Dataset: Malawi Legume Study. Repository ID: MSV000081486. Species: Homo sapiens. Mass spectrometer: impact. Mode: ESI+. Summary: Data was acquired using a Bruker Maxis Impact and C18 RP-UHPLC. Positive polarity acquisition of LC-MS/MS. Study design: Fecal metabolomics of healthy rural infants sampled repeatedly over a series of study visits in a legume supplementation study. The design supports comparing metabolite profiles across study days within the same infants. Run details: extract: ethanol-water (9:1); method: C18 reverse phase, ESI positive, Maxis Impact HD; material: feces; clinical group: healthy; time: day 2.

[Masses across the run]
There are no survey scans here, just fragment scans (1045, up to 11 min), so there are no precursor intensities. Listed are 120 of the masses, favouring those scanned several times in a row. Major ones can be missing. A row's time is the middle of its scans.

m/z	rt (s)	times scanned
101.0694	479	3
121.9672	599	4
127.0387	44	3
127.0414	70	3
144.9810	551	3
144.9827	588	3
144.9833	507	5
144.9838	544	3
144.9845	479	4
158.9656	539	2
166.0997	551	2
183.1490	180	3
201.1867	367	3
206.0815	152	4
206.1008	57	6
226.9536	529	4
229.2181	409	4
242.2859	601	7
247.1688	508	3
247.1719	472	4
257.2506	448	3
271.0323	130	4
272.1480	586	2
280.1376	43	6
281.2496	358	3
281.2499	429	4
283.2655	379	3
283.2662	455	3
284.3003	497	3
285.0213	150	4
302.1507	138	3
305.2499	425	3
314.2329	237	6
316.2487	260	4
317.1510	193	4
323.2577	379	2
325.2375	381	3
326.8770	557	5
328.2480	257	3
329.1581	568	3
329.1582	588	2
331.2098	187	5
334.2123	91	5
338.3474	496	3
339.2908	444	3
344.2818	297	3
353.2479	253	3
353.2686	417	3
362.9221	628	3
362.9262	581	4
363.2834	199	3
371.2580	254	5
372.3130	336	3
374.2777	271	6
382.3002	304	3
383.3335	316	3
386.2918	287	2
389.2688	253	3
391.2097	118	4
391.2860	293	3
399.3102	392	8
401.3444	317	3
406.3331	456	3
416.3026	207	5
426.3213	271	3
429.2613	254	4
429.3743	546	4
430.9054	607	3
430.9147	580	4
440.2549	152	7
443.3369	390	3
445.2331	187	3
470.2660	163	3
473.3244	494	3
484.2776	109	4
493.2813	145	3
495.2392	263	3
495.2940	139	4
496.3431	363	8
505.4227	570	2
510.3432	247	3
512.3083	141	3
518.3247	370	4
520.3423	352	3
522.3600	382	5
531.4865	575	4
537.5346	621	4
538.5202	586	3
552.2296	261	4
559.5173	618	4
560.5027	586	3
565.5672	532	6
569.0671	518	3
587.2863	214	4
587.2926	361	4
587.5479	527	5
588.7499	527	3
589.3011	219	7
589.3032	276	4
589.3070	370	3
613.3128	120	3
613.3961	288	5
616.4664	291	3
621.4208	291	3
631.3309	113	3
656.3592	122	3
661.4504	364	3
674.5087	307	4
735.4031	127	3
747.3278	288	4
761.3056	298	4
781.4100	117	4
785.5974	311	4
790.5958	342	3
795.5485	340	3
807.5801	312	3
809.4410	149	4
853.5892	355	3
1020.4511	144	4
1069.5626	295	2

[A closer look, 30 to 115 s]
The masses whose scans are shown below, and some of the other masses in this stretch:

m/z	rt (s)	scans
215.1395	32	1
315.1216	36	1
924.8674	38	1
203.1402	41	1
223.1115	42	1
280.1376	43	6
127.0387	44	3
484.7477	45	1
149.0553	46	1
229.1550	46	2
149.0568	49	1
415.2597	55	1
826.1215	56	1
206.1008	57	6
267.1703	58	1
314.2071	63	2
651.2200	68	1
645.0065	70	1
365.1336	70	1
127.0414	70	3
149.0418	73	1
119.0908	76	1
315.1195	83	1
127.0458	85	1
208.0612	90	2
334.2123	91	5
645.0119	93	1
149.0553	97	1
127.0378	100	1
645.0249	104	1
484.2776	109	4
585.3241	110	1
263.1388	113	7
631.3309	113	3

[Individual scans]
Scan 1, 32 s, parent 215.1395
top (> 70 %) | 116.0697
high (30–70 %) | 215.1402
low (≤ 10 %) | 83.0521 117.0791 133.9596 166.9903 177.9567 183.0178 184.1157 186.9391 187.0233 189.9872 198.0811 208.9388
Likely formula C10H18N2O3 ([M+H]+, ion C10H19N2O3+). Confidence 0.93.
Peak formulas, by exact mass: 116.0697 C5H10NO2+; 215.1402 precursor
Structure candidates for C10H18N2O3 [M+H]+, most likely first: Valylproline, CC(C)C(N)C(=O)N1CCCC1C(=O)O, p=0.13; other, p=0.87

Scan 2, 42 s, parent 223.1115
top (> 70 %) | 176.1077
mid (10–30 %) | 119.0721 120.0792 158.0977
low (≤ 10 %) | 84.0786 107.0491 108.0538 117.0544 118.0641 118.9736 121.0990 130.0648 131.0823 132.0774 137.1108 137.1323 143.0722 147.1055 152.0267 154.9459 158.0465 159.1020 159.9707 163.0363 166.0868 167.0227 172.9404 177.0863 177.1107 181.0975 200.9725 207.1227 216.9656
No annotation.

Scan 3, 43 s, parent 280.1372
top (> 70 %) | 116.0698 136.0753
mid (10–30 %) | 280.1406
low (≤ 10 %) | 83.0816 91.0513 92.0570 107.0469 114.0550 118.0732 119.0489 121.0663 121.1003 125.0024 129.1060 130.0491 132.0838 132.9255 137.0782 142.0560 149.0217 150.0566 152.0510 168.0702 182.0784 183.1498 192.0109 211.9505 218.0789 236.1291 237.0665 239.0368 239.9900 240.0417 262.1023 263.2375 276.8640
By mass alone: 116.0698 C5H10NO2+, 114.0550 C5H8NO2+. Candidate ion formulas, none certain: C15H22NO2S+ 0.37; C11H22NO7+ 0.17.

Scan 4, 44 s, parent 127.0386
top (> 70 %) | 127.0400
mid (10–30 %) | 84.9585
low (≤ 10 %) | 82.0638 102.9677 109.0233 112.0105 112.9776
Likely inorganic or metal-containing ion. Confidence 0.80.

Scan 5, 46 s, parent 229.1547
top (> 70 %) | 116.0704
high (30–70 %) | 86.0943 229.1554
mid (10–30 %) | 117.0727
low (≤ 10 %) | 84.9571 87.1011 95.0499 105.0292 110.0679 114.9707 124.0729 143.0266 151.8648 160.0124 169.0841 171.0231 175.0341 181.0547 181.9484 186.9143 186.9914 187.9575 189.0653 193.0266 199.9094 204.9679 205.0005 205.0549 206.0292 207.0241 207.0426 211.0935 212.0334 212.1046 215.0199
Likely formula C11H20N2O3 ([M+H]+, ion C11H21N2O3+). Confidence 0.90. Likely class: Carboxylic acids and derivatives.
Peak formulas, by exact mass: 95.0499 C6H7O+; 105.0292 C2H5N2O3+; 116.0704 C5H10NO2+; 229.1554 precursor
Structure candidates for C11H20N2O3 [M+H]+, most likely first: H-Ile-Pro-OH, CCC(C)C(N)C(=O)N1CCCC1C(=O)O, p=0.12; Leucylproline, CC(C)CC(N)C(=O)N1CCCC1C(=O)O, p=0.09; other, p=0.79

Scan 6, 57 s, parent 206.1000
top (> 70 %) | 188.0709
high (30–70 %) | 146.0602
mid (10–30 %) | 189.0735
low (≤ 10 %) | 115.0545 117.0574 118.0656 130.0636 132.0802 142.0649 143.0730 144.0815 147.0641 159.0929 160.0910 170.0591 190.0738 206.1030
By mass alone: 144.0815 C10H10N+, 118.0656 C8H8N+.

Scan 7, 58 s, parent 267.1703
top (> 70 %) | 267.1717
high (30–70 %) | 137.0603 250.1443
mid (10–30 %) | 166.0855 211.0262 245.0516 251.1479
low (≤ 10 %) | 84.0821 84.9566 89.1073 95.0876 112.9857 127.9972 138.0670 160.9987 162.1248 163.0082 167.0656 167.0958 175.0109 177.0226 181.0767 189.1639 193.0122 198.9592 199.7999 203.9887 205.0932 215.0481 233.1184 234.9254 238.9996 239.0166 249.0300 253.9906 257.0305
Likely formula C14H22N2O3 ([M+H]+, ion C14H23N2O3+).

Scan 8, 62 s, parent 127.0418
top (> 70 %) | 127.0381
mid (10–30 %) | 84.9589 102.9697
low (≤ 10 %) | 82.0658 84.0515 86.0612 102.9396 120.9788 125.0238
Unknown.

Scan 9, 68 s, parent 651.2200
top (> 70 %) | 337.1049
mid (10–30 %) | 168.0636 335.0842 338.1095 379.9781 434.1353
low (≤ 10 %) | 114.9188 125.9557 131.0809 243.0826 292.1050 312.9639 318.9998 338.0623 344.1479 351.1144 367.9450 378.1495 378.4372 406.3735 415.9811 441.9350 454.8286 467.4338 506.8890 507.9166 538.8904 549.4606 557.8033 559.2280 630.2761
[2M+Na]+ of C18H18O5, probably Diethylene glycol dibenzoate, O=C(OCCOCCOC(=O)c1ccccc1)c1ccccc1. Another ion of the same compound would help confirm this. Confidence 0.73.
Peak formulas, by exact mass: 243.0826 C9H16NaO6+

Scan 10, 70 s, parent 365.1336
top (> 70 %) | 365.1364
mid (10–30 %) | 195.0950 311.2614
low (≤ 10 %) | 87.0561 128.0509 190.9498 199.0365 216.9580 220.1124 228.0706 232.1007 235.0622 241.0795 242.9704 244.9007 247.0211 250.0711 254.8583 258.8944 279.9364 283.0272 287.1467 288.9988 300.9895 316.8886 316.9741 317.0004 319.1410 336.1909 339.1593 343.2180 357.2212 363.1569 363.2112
Ion formula probably C20H22NaO5+. Another ion of the same compound would help confirm this.

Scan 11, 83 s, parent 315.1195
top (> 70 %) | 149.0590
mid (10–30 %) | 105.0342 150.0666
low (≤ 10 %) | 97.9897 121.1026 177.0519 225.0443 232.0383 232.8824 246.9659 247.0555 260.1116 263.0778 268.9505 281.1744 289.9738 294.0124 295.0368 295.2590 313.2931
Candidate ion formulas, none certain: C13H19N2O7+ 0.12.

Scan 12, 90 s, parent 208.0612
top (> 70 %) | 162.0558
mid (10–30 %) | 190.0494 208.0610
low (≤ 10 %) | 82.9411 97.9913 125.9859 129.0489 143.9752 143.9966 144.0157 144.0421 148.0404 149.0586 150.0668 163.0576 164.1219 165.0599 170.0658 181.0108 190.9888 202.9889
Likely formula C10H9NO4 ([M+H]+, ion C10H10NO4+). This scan alone may not settle the call. Confidence 0.91.
Peak formulas, by exact mass: 148.0404 C8H6NO2+; 149.0586 C9H9O2+; 162.0558 C9H8NO2+; 190.0494 C10H8NO3+; 208.0610 precursor

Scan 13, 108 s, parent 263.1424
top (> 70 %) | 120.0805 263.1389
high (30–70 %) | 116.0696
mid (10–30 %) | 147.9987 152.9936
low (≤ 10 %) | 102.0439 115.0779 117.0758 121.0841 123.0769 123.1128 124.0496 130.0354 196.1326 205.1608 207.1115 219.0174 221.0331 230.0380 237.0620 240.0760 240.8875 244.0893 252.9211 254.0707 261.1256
By mass alone: 116.0696 C5H10NO2+. Candidate ion formulas, none certain: C11H23N2O3S+ 0.13.

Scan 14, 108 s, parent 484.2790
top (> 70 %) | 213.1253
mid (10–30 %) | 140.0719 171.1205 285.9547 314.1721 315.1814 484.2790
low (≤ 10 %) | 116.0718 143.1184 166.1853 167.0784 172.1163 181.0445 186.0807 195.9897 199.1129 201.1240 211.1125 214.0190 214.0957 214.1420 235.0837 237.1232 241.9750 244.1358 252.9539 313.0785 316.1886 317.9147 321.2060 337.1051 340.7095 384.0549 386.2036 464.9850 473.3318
Likely formula C22H37N5O7 ([M+H]+, ion C22H38N5O7+). This scan alone may not settle the call. Confidence 0.79.
Peak formulas, by exact mass: 116.0718 C5H10NO2+; 140.0719 C7H10NO2+; 143.1184 C7H15N2O+; 199.1129 C14H15O+; 201.1240 C9H17N2O3+; 211.1125 C15H15O+; 235.0837 C10H11N4O3+; 237.1232 C12H17N2O3+; 313.0785 C11H13N4O7+; 314.1721 C14H24N3O5+; 315.1814 C16H27O6+; 386.2036 C16H28N5O6+; 484.2790 precursor

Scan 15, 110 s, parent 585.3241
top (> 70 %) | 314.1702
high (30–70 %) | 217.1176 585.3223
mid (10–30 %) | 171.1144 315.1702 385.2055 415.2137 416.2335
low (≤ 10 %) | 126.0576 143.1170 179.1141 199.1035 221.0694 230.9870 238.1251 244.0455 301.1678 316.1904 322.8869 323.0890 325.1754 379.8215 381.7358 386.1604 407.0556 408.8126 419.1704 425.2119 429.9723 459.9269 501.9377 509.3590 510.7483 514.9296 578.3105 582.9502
Likely formula C26H44N6O9 ([M+H]+, ion C26H45N6O9+). Confidence 0.90. Likely class: Polypeptides. This scan alone may not settle the call.
Peak formulas, by exact mass: 179.1141 C5H15N4O3+; 199.1035 C4H15N4O5+; 217.1176 C9H17N2O4+; 314.1702 C14H24N3O5+; 315.1702 C18H23N2O3+; 316.1904 C19H26NO3+; 325.1754 C16H25N2O5+; 416.2335 C14H34N5O9+; 585.3223 precursor
Structure candidates for C26H44N6O9 [M+H]+, most likely first: CC(N)C(=O)NC(C(=O)NC(C(=O)N1CCCC1C(=O)N1CCCC1C(=O)NC(C(=O)O)C(C)O)C(C)O)C(C)C (in silico), p=0.12; other, p=0.88

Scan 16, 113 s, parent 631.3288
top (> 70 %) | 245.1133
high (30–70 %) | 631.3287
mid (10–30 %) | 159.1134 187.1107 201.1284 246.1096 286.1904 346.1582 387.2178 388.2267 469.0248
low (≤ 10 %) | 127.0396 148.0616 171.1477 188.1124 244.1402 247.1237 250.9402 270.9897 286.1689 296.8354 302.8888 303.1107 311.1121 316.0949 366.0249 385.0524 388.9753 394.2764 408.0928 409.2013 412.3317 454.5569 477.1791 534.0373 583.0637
Likely formula C27H46N6O11 ([M+H]+, ion C27H47N6O11+). This scan alone may not settle the call. Confidence 0.71.
Peak formulas, by exact mass: 127.0396 C6H7O3+; 159.1134 C7H15N2O2+; 201.1284 C14H17O+; 244.1402 C9H18N5O3+; 246.1096 C9H16N3O5+; 247.1237 C17H15N2+; 286.1904 C17H24N3O+; 631.3287 precursor

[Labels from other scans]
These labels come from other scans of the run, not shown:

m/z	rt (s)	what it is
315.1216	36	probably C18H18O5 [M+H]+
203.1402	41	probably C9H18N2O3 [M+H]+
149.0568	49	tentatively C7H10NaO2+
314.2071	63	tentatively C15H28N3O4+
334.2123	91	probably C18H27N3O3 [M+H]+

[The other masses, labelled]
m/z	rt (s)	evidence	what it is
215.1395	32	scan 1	probably C10H18N2O3 [M+H]+
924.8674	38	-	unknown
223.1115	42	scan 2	unknown
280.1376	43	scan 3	unknown
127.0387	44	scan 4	probably an inorganic or metal-containing ion
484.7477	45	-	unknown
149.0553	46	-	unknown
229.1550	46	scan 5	probably C11H20N2O3 [M+H]+
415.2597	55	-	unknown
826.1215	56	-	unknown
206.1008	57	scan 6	unknown
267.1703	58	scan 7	probably C14H22N2O3 [M+H]+
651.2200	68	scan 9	likely Diethylene glycol dibenzoate, C18H18O5 [2M+Na]+, usually a lab contaminant
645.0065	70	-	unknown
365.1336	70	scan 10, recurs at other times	tentatively C20H22NaO5+ (perhaps background, or a peak's tail)
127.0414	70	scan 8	unknown
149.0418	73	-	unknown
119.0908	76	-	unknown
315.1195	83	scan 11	unknown
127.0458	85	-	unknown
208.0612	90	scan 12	probably C10H9NO4 [M+H]+
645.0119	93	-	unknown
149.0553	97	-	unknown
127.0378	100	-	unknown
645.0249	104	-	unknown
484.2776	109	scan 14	probably C22H37N5O7 [M+H]+
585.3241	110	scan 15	probably C26H44N6O9 [M+H]+
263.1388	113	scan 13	unknown
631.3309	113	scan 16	probably C27H46N6O11 [M+H]+